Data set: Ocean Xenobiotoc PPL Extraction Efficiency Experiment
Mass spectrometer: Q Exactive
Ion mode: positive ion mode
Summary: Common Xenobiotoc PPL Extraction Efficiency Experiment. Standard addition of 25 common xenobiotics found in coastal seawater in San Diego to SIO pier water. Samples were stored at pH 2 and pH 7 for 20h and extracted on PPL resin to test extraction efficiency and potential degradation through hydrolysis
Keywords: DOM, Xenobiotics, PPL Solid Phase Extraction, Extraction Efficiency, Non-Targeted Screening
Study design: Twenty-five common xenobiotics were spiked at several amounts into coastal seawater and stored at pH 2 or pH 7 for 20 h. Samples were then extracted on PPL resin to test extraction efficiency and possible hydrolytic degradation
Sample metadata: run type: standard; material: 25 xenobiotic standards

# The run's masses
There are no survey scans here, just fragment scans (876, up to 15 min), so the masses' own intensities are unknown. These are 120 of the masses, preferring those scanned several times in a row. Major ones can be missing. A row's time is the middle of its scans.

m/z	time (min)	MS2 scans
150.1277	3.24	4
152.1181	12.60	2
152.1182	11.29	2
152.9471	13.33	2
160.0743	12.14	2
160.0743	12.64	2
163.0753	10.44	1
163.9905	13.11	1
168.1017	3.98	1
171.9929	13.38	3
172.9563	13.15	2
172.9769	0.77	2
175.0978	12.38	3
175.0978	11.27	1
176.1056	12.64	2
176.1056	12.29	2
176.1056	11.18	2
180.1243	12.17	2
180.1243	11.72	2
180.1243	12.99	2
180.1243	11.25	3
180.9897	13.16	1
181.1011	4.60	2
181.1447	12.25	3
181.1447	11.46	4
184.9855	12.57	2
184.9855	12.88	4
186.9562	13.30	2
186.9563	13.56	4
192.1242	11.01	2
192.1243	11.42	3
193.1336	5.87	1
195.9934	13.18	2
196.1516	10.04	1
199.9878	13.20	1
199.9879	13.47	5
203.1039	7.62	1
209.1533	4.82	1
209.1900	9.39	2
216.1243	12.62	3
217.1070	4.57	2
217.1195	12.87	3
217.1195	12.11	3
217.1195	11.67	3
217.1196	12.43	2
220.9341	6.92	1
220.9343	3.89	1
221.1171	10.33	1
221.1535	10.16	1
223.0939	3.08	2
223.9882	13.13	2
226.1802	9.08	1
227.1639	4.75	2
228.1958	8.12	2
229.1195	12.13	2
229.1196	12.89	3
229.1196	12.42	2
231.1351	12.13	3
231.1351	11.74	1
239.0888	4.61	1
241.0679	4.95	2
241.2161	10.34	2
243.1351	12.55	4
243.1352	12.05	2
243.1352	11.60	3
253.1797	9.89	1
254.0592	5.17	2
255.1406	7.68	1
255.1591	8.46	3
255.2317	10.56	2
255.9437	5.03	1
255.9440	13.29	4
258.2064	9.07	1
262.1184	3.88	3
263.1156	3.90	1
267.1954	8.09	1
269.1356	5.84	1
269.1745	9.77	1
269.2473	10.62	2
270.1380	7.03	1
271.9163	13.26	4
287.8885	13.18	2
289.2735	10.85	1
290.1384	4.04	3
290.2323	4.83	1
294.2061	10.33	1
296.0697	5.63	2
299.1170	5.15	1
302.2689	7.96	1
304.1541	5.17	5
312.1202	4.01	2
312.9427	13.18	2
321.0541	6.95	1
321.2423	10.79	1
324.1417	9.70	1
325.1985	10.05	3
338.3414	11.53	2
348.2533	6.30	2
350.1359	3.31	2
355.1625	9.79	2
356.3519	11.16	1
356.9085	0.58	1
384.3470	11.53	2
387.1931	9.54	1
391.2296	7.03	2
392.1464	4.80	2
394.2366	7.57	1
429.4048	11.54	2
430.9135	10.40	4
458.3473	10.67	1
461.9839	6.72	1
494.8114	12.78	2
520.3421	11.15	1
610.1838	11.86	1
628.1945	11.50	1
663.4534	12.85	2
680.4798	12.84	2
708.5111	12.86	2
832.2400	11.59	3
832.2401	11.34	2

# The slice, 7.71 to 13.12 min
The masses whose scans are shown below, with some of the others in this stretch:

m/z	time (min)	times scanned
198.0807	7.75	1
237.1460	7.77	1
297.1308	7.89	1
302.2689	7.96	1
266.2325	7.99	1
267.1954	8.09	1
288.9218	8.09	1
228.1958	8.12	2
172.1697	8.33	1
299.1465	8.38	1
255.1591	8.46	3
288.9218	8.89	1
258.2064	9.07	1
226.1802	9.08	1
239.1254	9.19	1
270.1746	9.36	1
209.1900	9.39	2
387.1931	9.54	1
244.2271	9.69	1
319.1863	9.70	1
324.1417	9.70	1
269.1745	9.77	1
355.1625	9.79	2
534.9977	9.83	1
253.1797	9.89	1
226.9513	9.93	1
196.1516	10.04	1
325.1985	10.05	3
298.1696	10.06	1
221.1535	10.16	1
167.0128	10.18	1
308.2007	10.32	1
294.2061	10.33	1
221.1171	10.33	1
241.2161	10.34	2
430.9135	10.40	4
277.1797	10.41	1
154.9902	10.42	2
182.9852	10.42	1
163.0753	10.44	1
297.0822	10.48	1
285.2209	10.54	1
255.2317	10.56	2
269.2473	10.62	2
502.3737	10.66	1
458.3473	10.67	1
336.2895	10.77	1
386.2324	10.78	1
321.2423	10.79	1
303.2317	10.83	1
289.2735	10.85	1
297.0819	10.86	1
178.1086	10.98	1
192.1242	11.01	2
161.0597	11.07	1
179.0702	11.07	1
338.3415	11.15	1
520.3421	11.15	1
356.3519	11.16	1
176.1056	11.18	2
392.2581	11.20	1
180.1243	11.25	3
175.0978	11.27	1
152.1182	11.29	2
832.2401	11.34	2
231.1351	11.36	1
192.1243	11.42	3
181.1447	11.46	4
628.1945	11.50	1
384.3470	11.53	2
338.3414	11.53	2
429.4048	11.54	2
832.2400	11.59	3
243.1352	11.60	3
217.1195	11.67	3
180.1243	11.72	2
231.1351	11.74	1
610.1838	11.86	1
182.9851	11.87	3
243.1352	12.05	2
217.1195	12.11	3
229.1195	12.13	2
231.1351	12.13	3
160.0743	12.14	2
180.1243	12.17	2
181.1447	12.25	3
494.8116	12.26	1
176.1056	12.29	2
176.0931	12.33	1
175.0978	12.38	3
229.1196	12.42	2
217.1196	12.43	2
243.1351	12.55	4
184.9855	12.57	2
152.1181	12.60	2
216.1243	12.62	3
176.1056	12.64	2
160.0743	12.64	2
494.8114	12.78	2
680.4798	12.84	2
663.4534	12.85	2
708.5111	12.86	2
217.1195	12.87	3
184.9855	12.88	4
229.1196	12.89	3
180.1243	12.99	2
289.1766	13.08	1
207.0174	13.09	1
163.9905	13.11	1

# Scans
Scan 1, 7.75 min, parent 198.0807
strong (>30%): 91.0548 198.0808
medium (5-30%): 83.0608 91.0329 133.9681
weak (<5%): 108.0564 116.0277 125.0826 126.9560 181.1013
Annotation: Tentative composition C7H12N5S+. The call may need more than this one scan.
Candidates for C7H11N5S [M+H]+, with the chance of each: 2-N-cyclopropyl-6-methylsulfanyl-1,3,5-triazine-2,4-diamine, CSc1nc(N)nc(NC2CC2)n1, p=0.09; 6-methylsulfanyl-2-N-prop-2-enyl-1,3,5-triazine-2,4-diamine, C=CCNc1nc(N)nc(SC)n1, p=0.07; something else, p=0.84
Assigned peaks: 83.0608: C4H7N2+; 91.0329: C2H7N2S+; 108.0564: C5H6N3+ loss of C2H6N2S; 116.0277: C3H6N3S+ loss of C4H6N2; 125.0826: C5H9N4+ loss of C2H3NS; 198.0808: C7H12N5S+ precursor

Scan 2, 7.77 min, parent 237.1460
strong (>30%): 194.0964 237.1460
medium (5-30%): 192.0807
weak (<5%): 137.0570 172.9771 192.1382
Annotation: Composition C12H22NaO3+; not identified further. Another ion of the same compound would help confirm this.

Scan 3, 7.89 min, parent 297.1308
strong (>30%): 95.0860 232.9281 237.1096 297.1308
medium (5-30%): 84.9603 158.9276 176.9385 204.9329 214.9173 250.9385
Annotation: Likely formula C13H22O6 ([M+Na]+, ion C13H22NaO6+).

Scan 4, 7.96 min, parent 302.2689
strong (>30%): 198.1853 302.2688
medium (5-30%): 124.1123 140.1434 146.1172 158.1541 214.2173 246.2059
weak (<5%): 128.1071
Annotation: Composition C17H36NO3+; not identified further.
Assigned peaks: 124.1123: C8H14N+; 128.1071: C7H14NO+; 140.1434: C9H18N+; 146.1172: C7H16NO2+; 158.1541: C9H20NO+; 198.1853: C12H24NO+; 214.2173: C13H28NO+ loss of C4H8O2; 302.2688: C17H36NO3+ precursor

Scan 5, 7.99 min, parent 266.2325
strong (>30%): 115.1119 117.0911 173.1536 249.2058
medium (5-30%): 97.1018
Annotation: [M+NH4]+ of C13H28O4, probably Tri(propylene glycol) butyl ether, CCCCOCC(C)OCC(C)OCC(C)O. Class: Organooxygen compounds.
Candidates for C13H28O4 [M+NH4]+, with the chance of each: Tri(propylene glycol) butyl ether, CCCCOCC(C)OCC(C)OCC(C)O, p=0.71; 3-[3-(3-butoxypropoxy)propoxy]propan-1-ol, CCCCOCCCOCCCOCCCO, p=0.08; something else, p=0.21
Assigned peaks: 97.1018: C7H13+; 115.1119: C7H15O+ from *C(C)COCCCC; 117.0911: C6H13O2+ from *CC(C)OCC(C)O; 173.1536: C10H21O2+ from *C(C)COC(C)COCCCC; 249.2058: C13H29O4+ loss of NH3

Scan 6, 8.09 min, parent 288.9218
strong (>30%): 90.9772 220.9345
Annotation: Likely inorganic or metal-containing ion.

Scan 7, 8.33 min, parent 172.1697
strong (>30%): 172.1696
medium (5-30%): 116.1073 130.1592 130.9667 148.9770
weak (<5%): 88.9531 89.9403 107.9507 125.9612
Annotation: Tentatively N,N-Dibutylacetamide, CCCCN(CCCC)C(C)=O (C10H21NO, [M+H]+). Class: Carboxylic acids and derivatives.
Candidates for C10H21NO [M+H]+, with the chance of each: N,N-Dibutylacetamide, CCCCN(CCCC)C(C)=O, p=0.65; something else, p=0.35
Assigned peaks: 116.1073: C6H14NO+ loss of C4H8; 130.1592: C8H20N+ loss of C2H2O; 172.1696: C10H22NO+ precursor

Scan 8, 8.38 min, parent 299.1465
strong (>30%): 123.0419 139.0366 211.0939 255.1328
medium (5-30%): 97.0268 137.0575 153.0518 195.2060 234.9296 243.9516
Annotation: Tentative formulas, best first: C13H24NaO6+ 0.11.

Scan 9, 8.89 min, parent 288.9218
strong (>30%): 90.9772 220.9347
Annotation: Likely inorganic or metal-containing ion.

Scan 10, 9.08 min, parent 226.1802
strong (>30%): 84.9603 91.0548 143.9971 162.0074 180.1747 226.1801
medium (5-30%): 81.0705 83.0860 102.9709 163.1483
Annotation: Tentative composition C13H24NO2+.
Assigned peaks: 81.0705: C6H9+; 83.0860: C6H11+; 91.0548: C7H7+; 163.1483: C12H19+ loss of CH5NO2; 180.1747: C12H22N+ loss of CH2O2; 226.1801: C13H24NO2+ precursor

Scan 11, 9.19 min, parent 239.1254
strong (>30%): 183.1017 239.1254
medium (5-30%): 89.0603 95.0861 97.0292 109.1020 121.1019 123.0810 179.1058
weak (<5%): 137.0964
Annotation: Likely formula C11H20O4 ([M+Na]+, ion C11H20NaO4+).
Assigned peaks: 89.0603: C4H9O2+; 95.0861: C7H11+; 97.0292: C5H5O2+; 109.1020: C8H13+; 121.1019: C9H13+; 123.0810: C8H11O+; 137.0964: C9H13O+; 183.1017: C10H15O3+; 239.1254: C11H20NaO4+ precursor

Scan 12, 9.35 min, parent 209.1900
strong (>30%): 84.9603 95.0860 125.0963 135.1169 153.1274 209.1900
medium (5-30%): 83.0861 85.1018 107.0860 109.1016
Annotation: Composition C14H25O+; not identified further.
Assigned peaks: 83.0861: C6H11+; 85.1018: C6H13+; 95.0860: C7H11+; 107.0860: C8H11+; 109.1016: C8H13+; 125.0963: C8H13O+ loss of C6H12; 135.1169: C10H15+ loss of C4H10O; 153.1274: C10H17O+ loss of C4H8; 209.1900: C14H25O+ precursor

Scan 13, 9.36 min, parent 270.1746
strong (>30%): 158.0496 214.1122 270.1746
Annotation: Likely formula C12H23N5S ([M+H]+, ion C12H24N5S+).
Candidates for C12H23N5S [M+H]+, with the chance of each: CSc1nc(NC(C)(C)C)nc(NC(C)(C)C)n1, p=0.39; CSc1nc(NCC(C)C)nc(NCC(C)C)n1, p=0.10; something else, p=0.51
Assigned peaks: 214.1122: C8H16N5S+ loss of C4H8; 270.1746: C12H24N5S+ precursor

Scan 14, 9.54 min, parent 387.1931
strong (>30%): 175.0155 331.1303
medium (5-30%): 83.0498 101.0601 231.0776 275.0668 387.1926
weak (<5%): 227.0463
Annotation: Tentative composition C21H27N2O5+.
Assigned peaks: 83.0498: C5H7O+; 101.0601: C5H9O2+; 227.0463: C12H7N2O3+; 231.0776: C12H11N2O3+; 275.0668: C13H11N2O5+; 331.1303: C17H19N2O5+ loss of C4H8; 387.1926: C21H27N2O5+ precursor

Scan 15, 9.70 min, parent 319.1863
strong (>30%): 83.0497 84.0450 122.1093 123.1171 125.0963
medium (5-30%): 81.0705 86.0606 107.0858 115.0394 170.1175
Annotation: Likely formula C14H23NO6 ([M+NH4]+, ion C14H27N2O6+). Class: Fatty Acyls. Another ion of the same compound would help confirm this.
Assigned peaks: 81.0705: C6H9+; 83.0497: C5H7O+; 84.0450: C4H6NO+; 86.0606: C4H8NO+; 107.0858: C8H11+; 115.0394: C5H7O3+; 123.1171: C9H15+; 125.0963: C8H13O+; 170.1175: C9H16NO2+

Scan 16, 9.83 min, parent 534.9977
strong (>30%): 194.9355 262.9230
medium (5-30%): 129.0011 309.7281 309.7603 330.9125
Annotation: Likely inorganic or metal-containing ion.

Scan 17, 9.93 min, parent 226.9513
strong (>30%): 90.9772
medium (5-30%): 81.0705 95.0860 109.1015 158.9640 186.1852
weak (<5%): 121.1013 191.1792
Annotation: Likely salt cluster ion.

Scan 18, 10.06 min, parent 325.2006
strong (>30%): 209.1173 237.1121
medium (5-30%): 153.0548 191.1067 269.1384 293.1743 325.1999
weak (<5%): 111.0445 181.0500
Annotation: Likely formula C18H28O5 ([M+H]+, ion C18H29O5+).
Assigned peaks: 111.0445: C6H7O2+; 153.0548: C8H9O3+; 181.0500: C9H9O4+; 191.1067: C12H15O2+; 209.1173: C12H17O3+; 237.1121: C13H17O4+ loss of C5H12O; 269.1384: C14H21O5+ loss of C4H8; 325.1999: C18H29O5+ precursor

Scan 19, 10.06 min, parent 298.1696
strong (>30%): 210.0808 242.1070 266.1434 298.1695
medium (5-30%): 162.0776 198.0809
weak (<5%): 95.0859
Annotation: Mass differences fit CH4O to 266.1434, C4H8 to 242.1070.

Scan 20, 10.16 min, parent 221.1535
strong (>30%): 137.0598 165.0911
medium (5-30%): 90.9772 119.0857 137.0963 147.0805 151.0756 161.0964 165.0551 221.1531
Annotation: Tentatively 2,6-Di-tert-butyl-1,4-benzoquinone, CC(C)(C)C1=CC(=O)C=C(C(C)(C)C)C1=O (C14H20O2, [M+H]+).
Candidates for C14H20O2 [M+H]+, with the chance of each: 2,6-Di-tert-butyl-1,4-benzoquinone, CC(C)(C)C1=CC(=O)C=C(C(C)(C)C)C1=O, p=0.63; CC(C)(C)C1=CC(=O)C(C(C)(C)C)=CC1=O, p=0.07; 2,2,5,7,8-Pentamethyl-6-chromanol, Cc1c(C)c2c(c(C)c1O)CCC(C)(C)O2, p=0.06; 2,6-di(butan-2-yl)cyclohexa-2,5-diene-1,4-dione, CCC(C)C1=CC(=O)C=C(C(C)CC)C1=O, p=0.04; something else, p=0.20
Assigned peaks: 119.0857: C9H11+; 137.0598: C8H9O2+ loss of C6H12; 137.0963: C9H13O+ loss of C5H8O; 147.0805: C10H11O+ loss of C4H10O; 151.0756: C9H11O2+ loss of C5H10; 161.0964: C11H13O+ loss of C3H8O; 165.0911: C10H13O2+ loss of C4H8; 221.1531: C14H21O2+ precursor

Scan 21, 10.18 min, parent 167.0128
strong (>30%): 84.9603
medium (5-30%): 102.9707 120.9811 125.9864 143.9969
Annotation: Likely inorganic or metal-containing ion.

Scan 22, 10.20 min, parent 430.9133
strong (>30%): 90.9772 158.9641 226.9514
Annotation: Likely salt cluster ion.

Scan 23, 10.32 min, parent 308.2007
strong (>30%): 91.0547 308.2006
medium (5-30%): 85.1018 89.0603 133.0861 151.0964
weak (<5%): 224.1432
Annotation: Tentative formulas, best first: C21H26NO+ 0.89. Top candidate: [M+H]+ of C21H25NO. If C21H26NO+: assigned product ions: 224.1432 C16H18N+, 91.0547 C7H7+, 85.1018 C6H13+.

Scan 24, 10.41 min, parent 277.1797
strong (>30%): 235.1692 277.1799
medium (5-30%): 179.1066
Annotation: Likely formula C17H24O3 ([M+H]+, ion C17H25O3+).
Candidates for C17H24O3 [M+H]+, with the chance of each: (3,6-ditert-butyl-2-formylphenyl) acetate, CC(=O)Oc1c(C(C)(C)C)ccc(C(C)(C)C)c1C=O, p=0.09; (2,6-ditert-butyl-4-formylphenyl) acetate, CC(=O)Oc1c(C(C)(C)C)cc(C=O)cc1C(C)(C)C, p=0.04; CC(=O)OC=C1C=C(C(C)(C)C)C(=O)C(C(C)(C)C)=C1, p=0.03; something else, p=0.84
Assigned peaks: 179.1066: C11H15O2+ loss of C6H10O; 235.1692: C15H23O2+ loss of C2H2O; 277.1799: C17H25O3+ precursor

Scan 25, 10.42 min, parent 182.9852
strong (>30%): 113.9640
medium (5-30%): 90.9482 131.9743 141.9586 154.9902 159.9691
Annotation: Likely inorganic or metal-containing ion.

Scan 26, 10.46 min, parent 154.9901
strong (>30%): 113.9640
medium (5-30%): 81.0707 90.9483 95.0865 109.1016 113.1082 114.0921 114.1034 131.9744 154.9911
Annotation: Reads as iron adduct ion (FeC4H7N2O+).

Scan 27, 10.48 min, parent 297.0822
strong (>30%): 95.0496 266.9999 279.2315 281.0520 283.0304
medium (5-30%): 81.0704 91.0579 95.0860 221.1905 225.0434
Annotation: Low-mass fragments fit 95.0860 C7H11+, 95.0496 C6H7O+, 81.0704 C6H9+.

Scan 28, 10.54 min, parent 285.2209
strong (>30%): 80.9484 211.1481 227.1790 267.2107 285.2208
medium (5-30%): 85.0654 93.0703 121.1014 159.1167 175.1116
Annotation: Composition C20H29O+; not identified further.
Assigned peaks: 85.0654: C5H9O+; 93.0703: C7H9+; 121.1014: C9H13+; 159.1167: C12H15+; 175.1116: C12H15O+; 211.1481: C16H19+ loss of C4H10O; 267.2107: C20H27+ loss of H2O; 285.2208: C20H29O+ precursor

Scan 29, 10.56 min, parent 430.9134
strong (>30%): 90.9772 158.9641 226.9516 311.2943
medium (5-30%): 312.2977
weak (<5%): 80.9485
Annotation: Likely salt cluster ion.

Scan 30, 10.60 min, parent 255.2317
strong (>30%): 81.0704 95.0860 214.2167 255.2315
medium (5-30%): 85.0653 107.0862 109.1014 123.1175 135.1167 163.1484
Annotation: Composition C16H31O2+; not identified further.
Assigned peaks: 81.0704: C6H9+; 85.0653: C5H9O+; 95.0860: C7H11+; 107.0862: C8H11+; 109.1014: C8H13+; 123.1175: C9H15+; 135.1167: C10H15+; 255.2315: C16H31O2+ precursor

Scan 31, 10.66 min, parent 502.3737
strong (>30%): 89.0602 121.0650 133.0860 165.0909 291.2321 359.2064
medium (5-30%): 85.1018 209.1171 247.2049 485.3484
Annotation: Likely formula C27H48O7 ([M+NH4]+, ion C27H52NO7+).
Candidates for C27H48O7 [M+NH4]+, with the chance of each: CCCCCCC(C)(C)c1ccc(OCCOCCOCCOCCOCCOCCO)cc1, p=0.21; CCCCCCCCCc1ccc(OCCOCCOCCOCCOCCOCCO)cc1, p=0.14; something else, p=0.65
Assigned peaks: 85.1018: C6H13+; 121.0650: C8H9O+; 165.0909: C10H13O2+; 209.1171: C12H17O3+; 359.2064: C18H31O7+; 485.3484: C27H49O7+ loss of NH3

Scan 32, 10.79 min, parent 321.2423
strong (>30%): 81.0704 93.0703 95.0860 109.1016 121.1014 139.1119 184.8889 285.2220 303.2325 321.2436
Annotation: Composition C20H33O3+; not identified further.
Assigned peaks: 81.0704: C6H9+; 93.0703: C7H9+; 95.0860: C7H11+; 109.1016: C8H13+; 121.1014: C9H13+; 139.1119: C9H15O+; 285.2220: C20H29O+ loss of 2 H2O; 303.2325: C20H31O2+ loss of H2O; 321.2436: C20H33O3+ precursor

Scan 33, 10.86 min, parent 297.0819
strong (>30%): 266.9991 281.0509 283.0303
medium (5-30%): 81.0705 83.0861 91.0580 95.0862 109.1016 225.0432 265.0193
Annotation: Reads as iron adduct ion (FeC10H25O4S+).

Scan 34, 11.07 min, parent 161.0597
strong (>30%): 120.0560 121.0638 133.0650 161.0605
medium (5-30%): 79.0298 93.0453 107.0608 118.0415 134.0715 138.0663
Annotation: Composition C10H9O2+; not identified further.

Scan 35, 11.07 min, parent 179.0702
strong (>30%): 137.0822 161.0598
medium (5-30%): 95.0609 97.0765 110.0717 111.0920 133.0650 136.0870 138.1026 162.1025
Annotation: Likely formula C10H10O3 ([M+H]+, ion C10H11O3+).
Assigned peaks: 133.0650: C9H9O+ loss of CH2O2; 161.0598: C10H9O2+ loss of H2O

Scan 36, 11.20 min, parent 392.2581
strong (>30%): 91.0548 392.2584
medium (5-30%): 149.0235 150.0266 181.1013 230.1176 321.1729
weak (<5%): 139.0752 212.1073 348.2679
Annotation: Tentative composition C26H34NO2+.
Assigned peaks: 91.0548: C7H7+; 139.0752: C8H11O2+; 181.1013: C14H13+; 212.1073: C14H14NO+; 230.1176: C14H16NO2+; 321.1729: C21H23NO2+•; 392.2584: C26H34NO2+ precursor

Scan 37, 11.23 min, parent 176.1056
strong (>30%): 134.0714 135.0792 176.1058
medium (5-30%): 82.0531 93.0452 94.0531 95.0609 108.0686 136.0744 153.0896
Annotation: Low-mass fragments fit 134.0714 C7H8N3+.

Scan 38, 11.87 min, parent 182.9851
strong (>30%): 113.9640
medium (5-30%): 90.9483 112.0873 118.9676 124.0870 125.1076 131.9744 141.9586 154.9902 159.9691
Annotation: Unknown.

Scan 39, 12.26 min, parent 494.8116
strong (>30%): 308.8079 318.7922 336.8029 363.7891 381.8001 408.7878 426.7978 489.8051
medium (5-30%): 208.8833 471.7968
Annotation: Likely inorganic or metal-containing ion.

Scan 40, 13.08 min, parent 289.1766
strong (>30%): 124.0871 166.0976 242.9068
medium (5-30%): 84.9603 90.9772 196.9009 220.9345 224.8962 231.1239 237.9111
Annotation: Low-mass fragments fit 166.0976 C8H12N3O+, 124.0871 C6H10N3+.

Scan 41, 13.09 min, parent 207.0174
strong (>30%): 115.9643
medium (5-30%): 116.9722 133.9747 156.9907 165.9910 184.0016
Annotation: Likely inorganic or metal-containing ion.

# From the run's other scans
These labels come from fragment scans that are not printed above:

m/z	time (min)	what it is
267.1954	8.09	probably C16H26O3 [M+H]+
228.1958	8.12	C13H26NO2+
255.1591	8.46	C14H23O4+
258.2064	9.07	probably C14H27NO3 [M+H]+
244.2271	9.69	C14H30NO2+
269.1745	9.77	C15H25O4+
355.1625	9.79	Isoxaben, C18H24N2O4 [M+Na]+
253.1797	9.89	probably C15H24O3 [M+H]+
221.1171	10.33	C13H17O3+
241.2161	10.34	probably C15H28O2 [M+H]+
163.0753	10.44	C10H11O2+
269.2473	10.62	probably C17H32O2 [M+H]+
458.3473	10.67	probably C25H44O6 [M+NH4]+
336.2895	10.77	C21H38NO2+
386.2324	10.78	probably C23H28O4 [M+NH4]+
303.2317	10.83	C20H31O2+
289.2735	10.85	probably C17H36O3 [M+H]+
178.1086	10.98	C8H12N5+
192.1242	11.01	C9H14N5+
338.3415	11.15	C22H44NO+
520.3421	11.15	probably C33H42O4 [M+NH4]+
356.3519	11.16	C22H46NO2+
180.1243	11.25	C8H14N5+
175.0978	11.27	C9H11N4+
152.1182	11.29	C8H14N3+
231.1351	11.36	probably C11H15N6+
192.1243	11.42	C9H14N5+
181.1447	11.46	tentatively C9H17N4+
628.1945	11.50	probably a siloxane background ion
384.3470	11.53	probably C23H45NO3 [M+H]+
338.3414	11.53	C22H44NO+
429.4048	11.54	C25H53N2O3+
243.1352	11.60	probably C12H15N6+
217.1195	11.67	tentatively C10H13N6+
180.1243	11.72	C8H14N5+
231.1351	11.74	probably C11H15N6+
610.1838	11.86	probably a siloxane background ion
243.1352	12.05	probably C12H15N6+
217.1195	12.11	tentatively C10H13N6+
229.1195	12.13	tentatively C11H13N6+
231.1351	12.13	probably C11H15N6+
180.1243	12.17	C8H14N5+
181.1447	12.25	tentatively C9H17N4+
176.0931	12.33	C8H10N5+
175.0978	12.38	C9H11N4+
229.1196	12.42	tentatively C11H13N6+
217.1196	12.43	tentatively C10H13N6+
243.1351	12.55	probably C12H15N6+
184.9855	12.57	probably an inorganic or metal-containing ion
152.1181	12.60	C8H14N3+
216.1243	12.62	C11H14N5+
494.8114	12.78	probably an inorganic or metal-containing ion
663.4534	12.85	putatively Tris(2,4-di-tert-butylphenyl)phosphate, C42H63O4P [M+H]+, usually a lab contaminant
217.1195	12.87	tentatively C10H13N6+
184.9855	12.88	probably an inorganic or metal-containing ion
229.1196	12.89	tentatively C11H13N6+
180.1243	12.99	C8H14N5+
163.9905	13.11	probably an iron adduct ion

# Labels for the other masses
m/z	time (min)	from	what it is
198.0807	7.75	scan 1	tentatively C7H12N5S+
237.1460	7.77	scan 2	probably C12H22NaO3+
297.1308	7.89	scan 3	probably C13H22O6 [M+Na]+
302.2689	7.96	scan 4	C17H36NO3+
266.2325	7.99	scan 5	likely Tri(propylene glycol) butyl ether, C13H28O4 [M+NH4]+, usually a lab contaminant
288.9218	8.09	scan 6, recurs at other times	probably an inorganic or metal-containing ion (perhaps background, or a peak's tail)
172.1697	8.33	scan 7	tentatively N,N-Dibutylacetamide, C10H21NO [M+H]+, usually a lab contaminant
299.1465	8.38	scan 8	unknown
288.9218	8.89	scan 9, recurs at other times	probably an inorganic or metal-containing ion (perhaps background, or a peak's tail)
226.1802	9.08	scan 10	tentatively C13H24NO2+
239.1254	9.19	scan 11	probably C11H20O4 [M+Na]+
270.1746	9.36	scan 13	probably C12H23N5S [M+H]+
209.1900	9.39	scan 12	C14H25O+
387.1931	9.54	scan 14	tentatively C21H27N2O5+
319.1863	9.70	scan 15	probably C14H23NO6 [M+NH4]+
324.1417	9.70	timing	probably [M+Na]+ of the molecule that gives 319.1863 (C14H23NO6)
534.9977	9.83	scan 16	probably an inorganic or metal-containing ion
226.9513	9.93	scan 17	probably a salt cluster ion
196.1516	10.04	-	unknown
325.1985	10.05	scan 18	probably C18H28O5 [M+H]+
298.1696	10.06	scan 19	unknown
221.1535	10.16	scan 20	tentatively 2,6-Di-tert-butyl-1,4-benzoquinone, C14H20O2 [M+H]+, usually a lab contaminant
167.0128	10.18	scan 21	probably an inorganic or metal-containing ion
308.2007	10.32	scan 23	unknown
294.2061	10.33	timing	probably [M+NH4]+ of the molecule that gives 277.1797 (C17H24O3)
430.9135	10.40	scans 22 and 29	probably a salt cluster ion
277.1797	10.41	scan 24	probably C17H24O3 [M+H]+
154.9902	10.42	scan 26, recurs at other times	probably an iron adduct ion (perhaps background, or a peak's tail)
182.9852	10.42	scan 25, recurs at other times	probably an inorganic or metal-containing ion (perhaps background, or a peak's tail)
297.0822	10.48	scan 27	unknown
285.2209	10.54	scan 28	C20H29O+
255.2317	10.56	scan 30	C16H31O2+
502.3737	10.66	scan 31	probably C27H48O7 [M+NH4]+
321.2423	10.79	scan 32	C20H33O3+
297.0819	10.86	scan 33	probably an iron adduct ion
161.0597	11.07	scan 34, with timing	probably [M+H-H2O]+ of the molecule that gives 179.0702 (C10H10O3)
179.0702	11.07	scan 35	probably C10H10O3 [M+H]+
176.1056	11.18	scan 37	unknown
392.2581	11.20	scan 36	tentatively C26H34NO2+
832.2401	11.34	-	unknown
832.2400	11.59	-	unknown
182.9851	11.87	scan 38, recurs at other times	unknown (perhaps background, or a peak's tail)
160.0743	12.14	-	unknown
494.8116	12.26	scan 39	probably an inorganic or metal-containing ion
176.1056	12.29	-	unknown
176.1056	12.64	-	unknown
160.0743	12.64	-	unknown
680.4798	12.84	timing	probably [M+NH4]+ of the molecule that gives 663.4534 (putatively Tris(2,4-di-tert-butylphenyl)phosphate), usually a lab contaminant
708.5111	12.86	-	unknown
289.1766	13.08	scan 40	unknown
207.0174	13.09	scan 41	probably an inorganic or metal-containing ion

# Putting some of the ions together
- At 9.70 min, 2 masses probably come from one molecule, C14H23NO6: 319.1863 [M+NH4]+ and 324.1417 [M+Na]+.
- At 10.41 min, 2 masses probably come from one molecule, C17H24O3: 277.1797 [M+H]+ and 294.2061 [M+NH4]+.
- At 11.07 min, 2 masses probably come from one molecule, C10H10O3: 179.0702 [M+H]+ and 161.0597 [M+H-H2O]+.
- At 12.85 min, 2 masses probably come from one molecule, putatively Tris(2,4-di-tert-butylphenyl)phosphate (C42H63O4P), usually a lab contaminant: 663.4534 [M+H]+ and 680.4798 [M+NH4]+.